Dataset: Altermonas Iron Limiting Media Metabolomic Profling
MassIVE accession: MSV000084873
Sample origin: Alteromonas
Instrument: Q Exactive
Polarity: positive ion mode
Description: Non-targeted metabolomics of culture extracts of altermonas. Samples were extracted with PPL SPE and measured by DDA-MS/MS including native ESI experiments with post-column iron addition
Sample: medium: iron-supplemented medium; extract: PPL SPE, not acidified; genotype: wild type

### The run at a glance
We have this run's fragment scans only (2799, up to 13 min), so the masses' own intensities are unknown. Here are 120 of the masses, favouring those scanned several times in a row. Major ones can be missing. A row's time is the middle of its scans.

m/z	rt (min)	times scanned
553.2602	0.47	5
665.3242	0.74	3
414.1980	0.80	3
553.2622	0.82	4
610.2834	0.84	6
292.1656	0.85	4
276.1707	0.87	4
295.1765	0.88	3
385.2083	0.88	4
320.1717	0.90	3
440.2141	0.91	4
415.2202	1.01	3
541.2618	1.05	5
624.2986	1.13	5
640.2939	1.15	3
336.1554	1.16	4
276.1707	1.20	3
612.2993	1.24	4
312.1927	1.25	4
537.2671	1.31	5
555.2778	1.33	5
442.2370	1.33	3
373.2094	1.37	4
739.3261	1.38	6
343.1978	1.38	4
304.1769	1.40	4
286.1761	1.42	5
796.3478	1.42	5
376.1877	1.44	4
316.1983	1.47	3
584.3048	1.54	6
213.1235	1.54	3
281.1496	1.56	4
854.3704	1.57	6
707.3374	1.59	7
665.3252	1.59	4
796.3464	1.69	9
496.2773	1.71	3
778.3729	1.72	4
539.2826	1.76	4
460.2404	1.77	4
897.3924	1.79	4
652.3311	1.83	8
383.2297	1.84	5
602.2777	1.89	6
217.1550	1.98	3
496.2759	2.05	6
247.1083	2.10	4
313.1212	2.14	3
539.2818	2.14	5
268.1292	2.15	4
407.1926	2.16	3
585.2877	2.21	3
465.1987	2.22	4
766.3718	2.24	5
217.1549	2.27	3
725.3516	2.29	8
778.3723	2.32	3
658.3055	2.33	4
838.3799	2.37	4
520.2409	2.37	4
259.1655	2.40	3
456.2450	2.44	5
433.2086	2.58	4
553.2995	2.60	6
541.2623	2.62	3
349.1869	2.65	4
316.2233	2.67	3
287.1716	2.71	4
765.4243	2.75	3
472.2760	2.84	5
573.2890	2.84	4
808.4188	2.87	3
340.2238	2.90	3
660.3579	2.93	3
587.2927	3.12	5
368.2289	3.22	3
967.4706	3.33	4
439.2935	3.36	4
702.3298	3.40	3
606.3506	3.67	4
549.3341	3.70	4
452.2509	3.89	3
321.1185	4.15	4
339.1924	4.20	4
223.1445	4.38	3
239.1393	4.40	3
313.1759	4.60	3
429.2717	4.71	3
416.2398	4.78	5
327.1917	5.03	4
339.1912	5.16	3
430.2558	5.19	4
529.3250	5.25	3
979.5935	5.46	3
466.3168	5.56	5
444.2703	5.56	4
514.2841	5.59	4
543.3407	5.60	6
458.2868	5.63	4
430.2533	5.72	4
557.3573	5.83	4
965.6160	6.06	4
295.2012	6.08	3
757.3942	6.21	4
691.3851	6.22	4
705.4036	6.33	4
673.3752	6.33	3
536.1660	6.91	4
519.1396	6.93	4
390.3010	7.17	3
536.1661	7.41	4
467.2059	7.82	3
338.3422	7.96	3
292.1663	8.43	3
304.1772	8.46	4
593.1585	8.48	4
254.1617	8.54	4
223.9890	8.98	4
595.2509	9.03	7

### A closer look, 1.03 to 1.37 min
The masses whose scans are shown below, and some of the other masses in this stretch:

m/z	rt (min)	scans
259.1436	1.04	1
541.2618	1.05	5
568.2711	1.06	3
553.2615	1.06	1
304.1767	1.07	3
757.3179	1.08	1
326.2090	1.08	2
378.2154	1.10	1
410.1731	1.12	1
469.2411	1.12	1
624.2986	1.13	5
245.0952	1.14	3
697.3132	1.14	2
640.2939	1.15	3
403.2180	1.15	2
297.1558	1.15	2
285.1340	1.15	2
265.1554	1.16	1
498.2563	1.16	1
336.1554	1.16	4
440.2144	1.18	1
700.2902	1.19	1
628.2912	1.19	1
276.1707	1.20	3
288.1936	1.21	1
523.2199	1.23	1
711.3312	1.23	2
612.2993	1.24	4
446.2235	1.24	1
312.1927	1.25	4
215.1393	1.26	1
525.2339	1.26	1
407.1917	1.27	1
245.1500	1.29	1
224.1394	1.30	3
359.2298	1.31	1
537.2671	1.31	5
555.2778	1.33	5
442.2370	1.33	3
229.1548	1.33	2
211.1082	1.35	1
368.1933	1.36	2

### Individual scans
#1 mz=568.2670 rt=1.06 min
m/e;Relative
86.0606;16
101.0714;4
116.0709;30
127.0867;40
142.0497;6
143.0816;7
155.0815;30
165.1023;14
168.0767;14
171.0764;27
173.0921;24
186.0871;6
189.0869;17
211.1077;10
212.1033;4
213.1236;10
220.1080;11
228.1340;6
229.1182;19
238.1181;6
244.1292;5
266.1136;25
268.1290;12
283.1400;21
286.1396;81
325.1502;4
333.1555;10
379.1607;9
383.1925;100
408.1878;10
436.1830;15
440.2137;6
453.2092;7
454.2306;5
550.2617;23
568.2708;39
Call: By mass alone: 173.0921 C7H13N2O3+, 171.0764 C7H11N2O3+, 168.0767 C7H10N3O2+, 143.0816 C6H11N2O2+, 142.0497 C6H8NO3+, 116.0709 C5H10NO2+, 86.0606 C4H8NO+. No formula scored well. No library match.

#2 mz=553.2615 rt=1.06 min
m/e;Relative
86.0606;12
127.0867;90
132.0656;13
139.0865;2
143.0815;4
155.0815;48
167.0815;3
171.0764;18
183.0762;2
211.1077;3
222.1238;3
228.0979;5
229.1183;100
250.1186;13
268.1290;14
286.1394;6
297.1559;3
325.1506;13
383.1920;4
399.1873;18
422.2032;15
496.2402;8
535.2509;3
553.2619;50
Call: [M+H]+ of C24H36N6O9; a weak lead is NCC(=O)N1CCCC1C(=O)N1CC(O)CC1C(=O)NCC(=O)N1CCCC1C(=O)N1CC(O)CC1C(=O)O or something close to it.
Fragment ions:
m/z 86.0606 C4H8NO+
m/z 127.0867 C6H11N2O+
m/z 132.0656 C5H10NO3+
m/z 155.0815 C7H11N2O2+
m/z 171.0764 C7H11N2O3+
m/z 228.0979 C9H14N3O4+
m/z 229.1183 C10H17N2O4+
m/z 250.1186 C12H16N3O3+
m/z 268.1290 C12H18N3O4+
m/z 286.1394 C12H20N3O5+
m/z 399.1873 C17H27N4O7+
m/z 422.2032 C19H28N5O6+
m/z 496.2402 C22H34N5O8+
m/z 553.2619 C24H37N6O9+ precursor

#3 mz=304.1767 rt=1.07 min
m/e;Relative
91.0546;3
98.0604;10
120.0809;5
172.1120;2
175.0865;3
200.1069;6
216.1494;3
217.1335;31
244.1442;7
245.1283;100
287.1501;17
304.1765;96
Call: [M+H]+ of C15H21N5O2; a weak lead is N=C(N)NCCCC1NC(=O)C(Cc2ccccc2)NC1=O or something close to it. Likely class: Carboxylic acids and derivatives.
Fragment ions:
m/z 98.0604 C5H8NO+
m/z 120.0809 C8H10N+
m/z 200.1069 C13H14NO+
m/z 217.1335 C13H17N2O+
m/z 244.1442 C14H18N3O+
m/z 245.1283 C14H17N2O2+
m/z 287.1501 C15H19N4O2+
m/z 304.1765 C15H22N5O2+ precursor

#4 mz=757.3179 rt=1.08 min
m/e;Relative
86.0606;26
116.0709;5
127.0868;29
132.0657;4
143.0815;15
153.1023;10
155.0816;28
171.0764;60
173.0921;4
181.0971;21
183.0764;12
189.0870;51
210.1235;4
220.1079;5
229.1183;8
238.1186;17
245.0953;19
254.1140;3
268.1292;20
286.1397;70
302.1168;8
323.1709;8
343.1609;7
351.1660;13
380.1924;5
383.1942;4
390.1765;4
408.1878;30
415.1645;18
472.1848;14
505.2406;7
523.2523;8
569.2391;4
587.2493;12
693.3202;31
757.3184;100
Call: Ion C30H53N4O16S+; neutral C30H52N4O16S, RDBE 7; structure open.
Fragment ions:
m/z 86.0606 C4H8NO+
m/z 116.0709 C5H10NO2+
m/z 127.0868 C6H11N2O+
m/z 132.0657 C5H10NO3+
m/z 143.0815 C6H11N2O2+
m/z 153.1023 C8H13N2O+
m/z 155.0816 C7H11N2O2+
m/z 171.0764 C7H11N2O3+
m/z 173.0921 C7H13N2O3+
m/z 181.0971 C9H13N2O2+
m/z 183.0764 C8H11N2O3+
m/z 189.0870 C7H13N2O4+
m/z 210.1235 C10H16N3O2+
m/z 220.1079 C11H14N3O2+
m/z 229.1183 C10H17N2O4+
m/z 238.1186 C11H16N3O3+
m/z 254.1140 C11H16N3O4+
m/z 268.1292 C12H18N3O4+
m/z 286.1397 C12H20N3O5+
m/z 380.1924 C16H30NO9+
m/z 390.1765 C17H28NO9+
m/z 408.1878 C17H30NO10+
m/z 472.1848 C18H34NO11S+
m/z 757.3184 C30H53N4O16S+ precursor

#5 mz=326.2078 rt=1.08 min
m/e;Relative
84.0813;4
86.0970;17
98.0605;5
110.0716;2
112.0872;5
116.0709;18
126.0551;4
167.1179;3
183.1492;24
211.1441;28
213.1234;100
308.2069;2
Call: Ion C16H28N3O4+, likely [M+H]+ of C16H27N3O4; structure open.
Fragment ions:
m/z 84.0813 C5H10N+
m/z 86.0970 C5H12N+
m/z 98.0605 C5H8NO+
m/z 112.0872 C5H10N3+
m/z 116.0709 C5H10NO2+
m/z 183.1492 C10H19N2O+
m/z 211.1441 C11H19N2O2+
m/z 213.1234 C10H17N2O3+
Chance of each structure for C16H27N3O4 [M+H]+:
Ile-Pro-Pro, CCC(C)C(N)C(=O)N1CCCC1C(=O)N1CCCC1C(=O)O (47%)
Leu-Pro-Pro, CC(C)CC(N)C(=O)N1CCCC1C(=O)N1CCCC1C(=O)O (32%)
something else (21%)

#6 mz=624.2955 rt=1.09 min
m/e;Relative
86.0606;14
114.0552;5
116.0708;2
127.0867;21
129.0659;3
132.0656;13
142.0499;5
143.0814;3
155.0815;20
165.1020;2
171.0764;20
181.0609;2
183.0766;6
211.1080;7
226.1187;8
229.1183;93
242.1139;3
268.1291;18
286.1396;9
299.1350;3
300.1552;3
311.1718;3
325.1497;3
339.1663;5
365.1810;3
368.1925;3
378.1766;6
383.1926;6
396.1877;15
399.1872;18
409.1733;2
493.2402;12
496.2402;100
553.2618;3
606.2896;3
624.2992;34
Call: Ion C27H42N7O10+, likely [M+H]+ of C27H41N7O10; structure open.
Fragment ions:
m/z 86.0606 C4H8NO+
m/z 114.0552 C5H8NO2+
m/z 127.0867 C6H11N2O+
m/z 132.0656 C5H10NO3+
m/z 142.0499 C6H8NO3+
m/z 155.0815 C7H11N2O2+
m/z 171.0764 C7H11N2O3+
m/z 183.0766 C8H11N2O3+
m/z 211.1080 C10H15N2O3+
m/z 226.1187 C10H16N3O3+
m/z 229.1183 C10H17N2O4+
m/z 268.1291 C12H18N3O4+
m/z 286.1396 C12H20N3O5+
m/z 399.1872 C17H27N4O7+
m/z 493.2402 C22H33N6O7+
m/z 496.2402 C22H34N5O8+
m/z 624.2992 C27H42N7O10+ precursor

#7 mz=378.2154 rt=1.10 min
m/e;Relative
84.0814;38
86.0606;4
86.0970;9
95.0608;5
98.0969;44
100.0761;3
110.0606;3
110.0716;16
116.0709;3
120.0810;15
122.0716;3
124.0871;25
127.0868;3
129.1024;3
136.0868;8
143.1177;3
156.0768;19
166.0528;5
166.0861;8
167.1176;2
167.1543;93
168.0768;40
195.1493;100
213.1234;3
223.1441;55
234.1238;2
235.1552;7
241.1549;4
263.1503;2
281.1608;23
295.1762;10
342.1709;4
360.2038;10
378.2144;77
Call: Ion formula C18H28N5O4+; adduct and structure open.
Fragment ions:
m/z 84.0814 C5H10N+
m/z 86.0970 C5H12N+
m/z 95.0608 C5H7N2+
m/z 98.0969 C6H12N+
m/z 110.0716 C5H8N3+
m/z 120.0810 C8H10N+
m/z 124.0871 C6H10N3+
m/z 136.0868 C7H10N3+
m/z 156.0768 C6H10N3O2+
m/z 166.0861 C9H12NO2+
m/z 167.1543 C10H19N2+
m/z 168.0768 C7H10N3O2+
m/z 195.1493 C11H19N2O+
m/z 223.1441 C12H19N2O2+
m/z 235.1552 C12H19N4O+
m/z 281.1608 C13H21N4O3+
m/z 295.1762 C14H23N4O3+
m/z 360.2038 C18H26N5O3+
m/z 378.2144 C18H28N5O4+ precursor

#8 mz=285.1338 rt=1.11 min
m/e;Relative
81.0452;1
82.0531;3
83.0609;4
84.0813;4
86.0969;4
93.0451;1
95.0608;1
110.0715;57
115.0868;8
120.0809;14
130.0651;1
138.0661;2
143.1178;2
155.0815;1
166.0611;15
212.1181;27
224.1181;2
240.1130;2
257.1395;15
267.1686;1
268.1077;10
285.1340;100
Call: Ion formula C15H17N4O2+; adduct and structure open.
Fragment ions:
m/z 83.0609 C4H7N2+
m/z 84.0813 C5H10N+
m/z 86.0969 C5H12N+
m/z 110.0715 C5H8N3+
m/z 115.0868 C5H11N2O+
m/z 120.0809 C8H10N+
m/z 166.0611 C7H8N3O2+
m/z 212.1181 C13H14N3+
m/z 240.1130 C14H14N3O+
m/z 257.1395 C14H17N4O+
m/z 268.1077 C15H14N3O2+
m/z 285.1340 C15H17N4O2+ precursor

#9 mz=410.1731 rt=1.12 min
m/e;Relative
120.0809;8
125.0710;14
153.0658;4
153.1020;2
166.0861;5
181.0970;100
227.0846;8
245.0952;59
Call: Ion C19H28N3O5S+, likely [M+H]+ of C19H27N3O5S; structure open.
Fragment ions:
m/z 120.0809 C8H10N+
m/z 125.0710 C6H9N2O+
m/z 166.0861 C9H12NO2+
m/z 181.0970 C9H13N2O2+
Chance of each structure for C19H27N3O5S [M+H]+:
CS(=O)CCC(NC(=O)C1CCCN1)C(=O)NC(Cc1ccccc1)C(=O)O (in silico) (15%)
CS(=O)CCC(N)C(=O)N1CCCC1C(=O)NC(Cc1ccccc1)C(=O)O (in silico) (5%)
something else (80%)

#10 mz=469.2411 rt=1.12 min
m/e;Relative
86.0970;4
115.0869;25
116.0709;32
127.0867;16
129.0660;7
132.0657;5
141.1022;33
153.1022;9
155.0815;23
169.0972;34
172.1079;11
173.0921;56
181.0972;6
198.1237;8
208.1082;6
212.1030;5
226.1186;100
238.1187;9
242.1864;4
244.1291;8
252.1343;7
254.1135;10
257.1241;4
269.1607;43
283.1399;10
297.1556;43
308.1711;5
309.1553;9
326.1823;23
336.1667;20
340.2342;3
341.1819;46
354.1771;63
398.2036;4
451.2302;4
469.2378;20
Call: Ion C20H33N6O7+, likely [M+H]+ of C20H32N6O7; structure open.
Fragment ions:
m/z 86.0970 C5H12N+
m/z 115.0869 C5H11N2O+
m/z 116.0709 C5H10NO2+
m/z 127.0867 C6H11N2O+
m/z 129.0660 C5H9N2O2+
m/z 132.0657 C5H10NO3+
m/z 141.1022 C7H13N2O+
m/z 153.1022 C8H13N2O+
m/z 155.0815 C7H11N2O2+
m/z 169.0972 C8H13N2O2+
m/z 172.1079 C7H14N3O2+
m/z 173.0921 C7H13N2O3+
m/z 181.0972 C9H13N2O2+
m/z 198.1237 C9H16N3O2+
m/z 208.1082 C10H14N3O2+
m/z 212.1030 C9H14N3O3+
m/z 226.1186 C10H16N3O3+
m/z 238.1187 C11H16N3O3+
m/z 244.1291 C10H18N3O4+
m/z 252.1343 C12H18N3O3+
m/z 254.1135 C11H16N3O4+
m/z 283.1399 C12H19N4O4+
m/z 297.1556 C13H21N4O4+
m/z 309.1553 C14H21N4O4+
m/z 326.1823 C14H24N5O4+
m/z 336.1667 C15H22N5O4+
m/z 341.1819 C15H25N4O5+
m/z 354.1771 C15H24N5O5+
m/z 398.2036 C17H28N5O6+
m/z 451.2302 C20H31N6O6+
m/z 469.2378 C20H33N6O7+ precursor
Chance of each structure for C20H32N6O7 [M+H]+:
CC(N)C(=O)NCC(=O)N1CCCC1C(=O)NC(C)C(=O)NCC(=O)N1CCCC1C(=O)O (in silico) (21%)
something else (79%)

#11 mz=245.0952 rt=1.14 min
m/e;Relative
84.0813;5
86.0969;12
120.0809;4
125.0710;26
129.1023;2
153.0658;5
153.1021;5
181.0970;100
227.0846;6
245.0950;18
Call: Ion formula C10H17N2O3S+; adduct and structure open. Likely class: Carboxylic acids and derivatives.
Fragment ions:
m/z 84.0813 C5H10N+
m/z 86.0969 C5H12N+
m/z 120.0809 C8H10N+
m/z 125.0710 C6H9N2O+
m/z 153.0658 C7H9N2O2+
m/z 153.1021 C8H13N2O+
m/z 181.0970 C9H13N2O2+
m/z 227.0846 C10H15N2O2S+
m/z 245.0950 C10H17N2O3S+ precursor

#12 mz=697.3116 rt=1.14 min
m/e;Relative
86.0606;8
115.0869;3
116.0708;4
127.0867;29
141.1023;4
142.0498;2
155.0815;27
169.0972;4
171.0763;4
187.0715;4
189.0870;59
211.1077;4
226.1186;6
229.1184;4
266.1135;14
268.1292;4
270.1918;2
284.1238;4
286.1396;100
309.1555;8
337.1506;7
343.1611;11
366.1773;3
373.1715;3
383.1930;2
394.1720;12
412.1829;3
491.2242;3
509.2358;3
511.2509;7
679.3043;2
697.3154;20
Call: Best ion formula, uncertain: C29H45N8O12+.
Fragment ions:
m/z 86.0606 C4H8NO+
m/z 116.0708 C5H10NO2+
m/z 127.0867 C6H11N2O+
m/z 155.0815 C7H11N2O2+
m/z 171.0763 C7H11N2O3+
m/z 189.0870 C7H13N2O4+
m/z 211.1077 C10H15N2O3+
m/z 226.1186 C10H16N3O3+
m/z 266.1135 C12H16N3O4+
m/z 284.1238 C12H18N3O5+
m/z 286.1396 C12H20N3O5+
m/z 697.3154 C29H45N8O12+ precursor

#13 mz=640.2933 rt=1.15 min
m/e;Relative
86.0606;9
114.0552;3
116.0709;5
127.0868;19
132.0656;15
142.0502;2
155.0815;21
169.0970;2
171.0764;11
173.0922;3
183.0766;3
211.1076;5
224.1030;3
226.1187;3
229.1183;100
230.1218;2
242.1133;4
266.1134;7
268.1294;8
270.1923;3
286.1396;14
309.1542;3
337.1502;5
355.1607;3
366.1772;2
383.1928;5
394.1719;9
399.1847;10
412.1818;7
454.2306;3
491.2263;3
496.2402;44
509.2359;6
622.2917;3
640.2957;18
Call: Ion C27H42N7O11+, likely [M+H]+ of C27H41N7O11; structure open.
Fragment ions:
m/z 86.0606 C4H8NO+
m/z 116.0709 C5H10NO2+
m/z 127.0868 C6H11N2O+
m/z 132.0656 C5H10NO3+
m/z 155.0815 C7H11N2O2+
m/z 171.0764 C7H11N2O3+
m/z 211.1076 C10H15N2O3+
m/z 229.1183 C10H17N2O4+
m/z 242.1133 C10H16N3O4+
m/z 266.1134 C12H16N3O4+
m/z 286.1396 C12H20N3O5+
m/z 496.2402 C22H34N5O8+
m/z 640.2957 C27H42N7O11+ precursor

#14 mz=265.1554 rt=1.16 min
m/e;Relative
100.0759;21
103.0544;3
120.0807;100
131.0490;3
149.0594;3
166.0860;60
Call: [M+H]+ of C14H20N2O3; a weak lead is 2-(5-aminopentanoylamino)-3-phenylpropanoic acid, NCCCCC(=O)NC(Cc1ccccc1)C(=O)O or something close to it.
Fragment ions:
m/z 100.0759 C5H10NO+
m/z 120.0807 C8H10N+
m/z 166.0860 C9H12NO2+
Chance of each structure for C14H20N2O3 [M+H]+:
2-(5-aminopentanoylamino)-3-phenylpropanoic acid, NCCCCC(=O)NC(Cc1ccccc1)C(=O)O (17%)
2-(4-aminopentanoylamino)-3-phenylpropanoic acid, CC(N)CCC(=O)NC(Cc1ccccc1)C(=O)O (11%)
2-[(4-amino-2-methylbutanoyl)amino]-3-phenylpropanoic acid, CC(CCN)C(=O)NC(Cc1ccccc1)C(=O)O (4%)
something else (68%)

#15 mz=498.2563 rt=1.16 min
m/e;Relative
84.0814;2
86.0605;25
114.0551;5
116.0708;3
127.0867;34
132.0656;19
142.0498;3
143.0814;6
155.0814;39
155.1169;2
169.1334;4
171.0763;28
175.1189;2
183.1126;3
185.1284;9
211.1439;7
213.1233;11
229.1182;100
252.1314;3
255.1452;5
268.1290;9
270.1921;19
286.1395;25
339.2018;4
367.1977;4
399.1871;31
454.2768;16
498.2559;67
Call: Ion C22H36N5O8+, likely [M+H]+ of C22H35N5O8; structure open. Likely class: Carboxylic acids and derivatives.
Fragment ions:
m/z 86.0605 C4H8NO+
m/z 114.0551 C5H8NO2+
m/z 127.0867 C6H11N2O+
m/z 132.0656 C5H10NO3+
m/z 143.0814 C6H11N2O2+
m/z 155.0814 C7H11N2O2+
m/z 169.1334 C9H17N2O+
m/z 171.0763 C7H11N2O3+
m/z 185.1284 C9H17N2O2+
m/z 211.1439 C11H19N2O2+
m/z 213.1233 C10H17N2O3+
m/z 229.1182 C10H17N2O4+
m/z 268.1290 C12H18N3O4+
m/z 270.1921 C12H24N5O2+
m/z 286.1395 C12H20N3O5+
m/z 399.1871 C17H27N4O7+
m/z 498.2559 C22H36N5O8+ precursor

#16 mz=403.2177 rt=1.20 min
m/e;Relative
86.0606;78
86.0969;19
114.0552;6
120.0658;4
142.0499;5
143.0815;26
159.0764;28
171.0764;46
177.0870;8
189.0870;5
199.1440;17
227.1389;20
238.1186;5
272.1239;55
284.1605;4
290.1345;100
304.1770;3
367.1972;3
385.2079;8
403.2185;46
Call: Ion C17H31N4O7+, likely [M+H]+ of C17H30N4O7; structure open.
Fragment ions:
m/z 86.0606 C4H8NO+
m/z 86.0969 C5H12N+
m/z 114.0552 C5H8NO2+
m/z 120.0658 C4H10NO3+
m/z 142.0499 C6H8NO3+
m/z 143.0815 C6H11N2O2+
m/z 159.0764 C6H11N2O3+
m/z 171.0764 C7H11N2O3+
m/z 177.0870 C6H13N2O4+
m/z 189.0870 C7H13N2O4+
m/z 199.1440 C10H19N2O2+
m/z 227.1389 C11H19N2O3+
m/z 238.1186 C11H16N3O3+
m/z 272.1239 C11H18N3O5+
m/z 284.1605 C13H22N3O4+
m/z 290.1345 C11H20N3O6+
m/z 385.2079 C17H29N4O6+
m/z 403.2185 C17H31N4O7+ precursor

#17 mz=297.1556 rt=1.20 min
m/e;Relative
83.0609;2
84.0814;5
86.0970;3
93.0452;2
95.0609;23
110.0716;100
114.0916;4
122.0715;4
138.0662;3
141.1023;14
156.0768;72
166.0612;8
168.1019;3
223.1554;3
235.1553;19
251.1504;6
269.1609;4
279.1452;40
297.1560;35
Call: Level 3: related to the [M+H]+ ion of C4:0 N-Acyl Histidine, CCCC(=O)NC(Cc1c[nH]cn1)C(=O)O, with +C3H5NO (+71.0371 Da). That gives C13H20N4O4 ([M+H]+). The formula is firmer than the structure.
Fragment ions:
m/z 83.0609 C4H7N2+
m/z 93.0452 C5H5N2+
m/z 95.0609 C5H7N2+
m/z 110.0716 C5H8N3+
m/z 138.0662 C6H8N3O+
m/z 156.0768 C6H10N3O2+
m/z 251.1504 C12H19N4O2+
m/z 279.1452 C13H19N4O3+
m/z 297.1560 C13H21N4O4+ precursor

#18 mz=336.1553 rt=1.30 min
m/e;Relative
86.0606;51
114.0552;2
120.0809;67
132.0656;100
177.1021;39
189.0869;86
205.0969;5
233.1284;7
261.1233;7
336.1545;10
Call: Ion C16H22N3O5+, likely [M+H]+ of C16H21N3O5; structure open.
Fragment ions:
m/z 86.0606 C4H8NO+
m/z 120.0809 C8H10N+
m/z 132.0656 C5H10NO3+
m/z 177.1021 C10H13N2O+
m/z 189.0869 C7H13N2O4+
m/z 205.0969 C11H13N2O2+
m/z 233.1284 C13H17N2O2+
m/z 261.1233 C14H17N2O3+
m/z 336.1545 C16H22N3O5+ precursor
Chance of each structure for C16H21N3O5 [M+H]+:
NC(Cc1ccccc1)C(=O)NCC(=O)N1CC(O)CC1C(=O)O (in silico) (21%)
something else (79%)

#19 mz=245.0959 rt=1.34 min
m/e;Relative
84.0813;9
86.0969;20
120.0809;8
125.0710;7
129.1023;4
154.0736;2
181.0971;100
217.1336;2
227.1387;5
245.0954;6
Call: Ion C10H17N2O3S+, likely [M+H]+ of C10H16N2O3S; structure open.
Fragment ions:
m/z 84.0813 C5H10N+
m/z 86.0969 C5H12N+
m/z 120.0809 C8H10N+
m/z 125.0710 C6H9N2O+
m/z 129.1023 C6H13N2O+
m/z 181.0971 C9H13N2O2+
m/z 245.0954 C10H17N2O3S+ precursor
Chance of each structure for C10H16N2O3S [M+H]+:
Cyclo(L-Pro-OMet), C[S+]([O-])CCC1NC(=O)C2CCCN2C1=O (50%)
something else (50%)

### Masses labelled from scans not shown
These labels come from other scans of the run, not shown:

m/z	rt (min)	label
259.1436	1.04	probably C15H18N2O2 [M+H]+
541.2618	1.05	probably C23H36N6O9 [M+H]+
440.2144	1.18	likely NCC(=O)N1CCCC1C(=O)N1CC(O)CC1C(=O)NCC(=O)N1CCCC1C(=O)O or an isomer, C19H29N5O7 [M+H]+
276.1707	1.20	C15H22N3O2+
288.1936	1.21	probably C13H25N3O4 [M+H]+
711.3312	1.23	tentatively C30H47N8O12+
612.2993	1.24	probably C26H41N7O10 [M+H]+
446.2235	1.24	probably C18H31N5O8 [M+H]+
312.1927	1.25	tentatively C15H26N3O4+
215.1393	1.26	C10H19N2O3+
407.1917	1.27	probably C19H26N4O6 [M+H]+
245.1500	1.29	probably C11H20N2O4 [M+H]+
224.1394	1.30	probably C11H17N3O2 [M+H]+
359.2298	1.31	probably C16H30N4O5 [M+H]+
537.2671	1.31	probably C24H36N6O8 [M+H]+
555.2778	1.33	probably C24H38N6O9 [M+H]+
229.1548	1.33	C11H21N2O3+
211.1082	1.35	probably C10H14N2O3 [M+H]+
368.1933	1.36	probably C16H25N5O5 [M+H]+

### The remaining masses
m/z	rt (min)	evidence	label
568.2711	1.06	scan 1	unknown
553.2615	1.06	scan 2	tentatively NCC(=O)N1CCCC1C(=O)N1CC(O)CC1C(=O)NCC(=O)N1CCCC1C(=O)N1CC(O)CC1C(=O)O or an isomer, C24H36N6O9 [M+H]+
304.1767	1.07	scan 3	tentatively N=C(N)NCCCC1NC(=O)C(Cc2ccccc2)NC1=O or an isomer, C15H21N5O2 [M+H]+
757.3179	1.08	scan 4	C30H53N4O16S+
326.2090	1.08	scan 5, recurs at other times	probably C16H27N3O4 [M+H]+ (perhaps background, or a peak's tail)
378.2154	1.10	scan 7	C18H28N5O4+
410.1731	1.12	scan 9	probably C19H27N3O5S [M+H]+
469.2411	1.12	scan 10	probably C20H32N6O7 [M+H]+
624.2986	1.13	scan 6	probably C27H41N7O10 [M+H]+
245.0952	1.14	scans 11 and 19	probably C10H16N2O3S [M+H]+
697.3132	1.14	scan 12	tentatively C29H45N8O12+
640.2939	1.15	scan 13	probably C27H41N7O11 [M+H]+
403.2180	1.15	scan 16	probably C17H30N4O7 [M+H]+
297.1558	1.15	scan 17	probably C13H20N4O4 [M+H]+
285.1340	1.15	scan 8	C15H17N4O2+
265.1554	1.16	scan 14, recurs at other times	tentatively 2-(5-aminopentanoylamino)-3-phenylpropanoic acid or an isomer, C14H20N2O3 [M+H]+ (perhaps background, or a peak's tail)
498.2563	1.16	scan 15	probably C22H35N5O8 [M+H]+
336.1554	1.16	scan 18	probably C16H21N3O5 [M+H]+
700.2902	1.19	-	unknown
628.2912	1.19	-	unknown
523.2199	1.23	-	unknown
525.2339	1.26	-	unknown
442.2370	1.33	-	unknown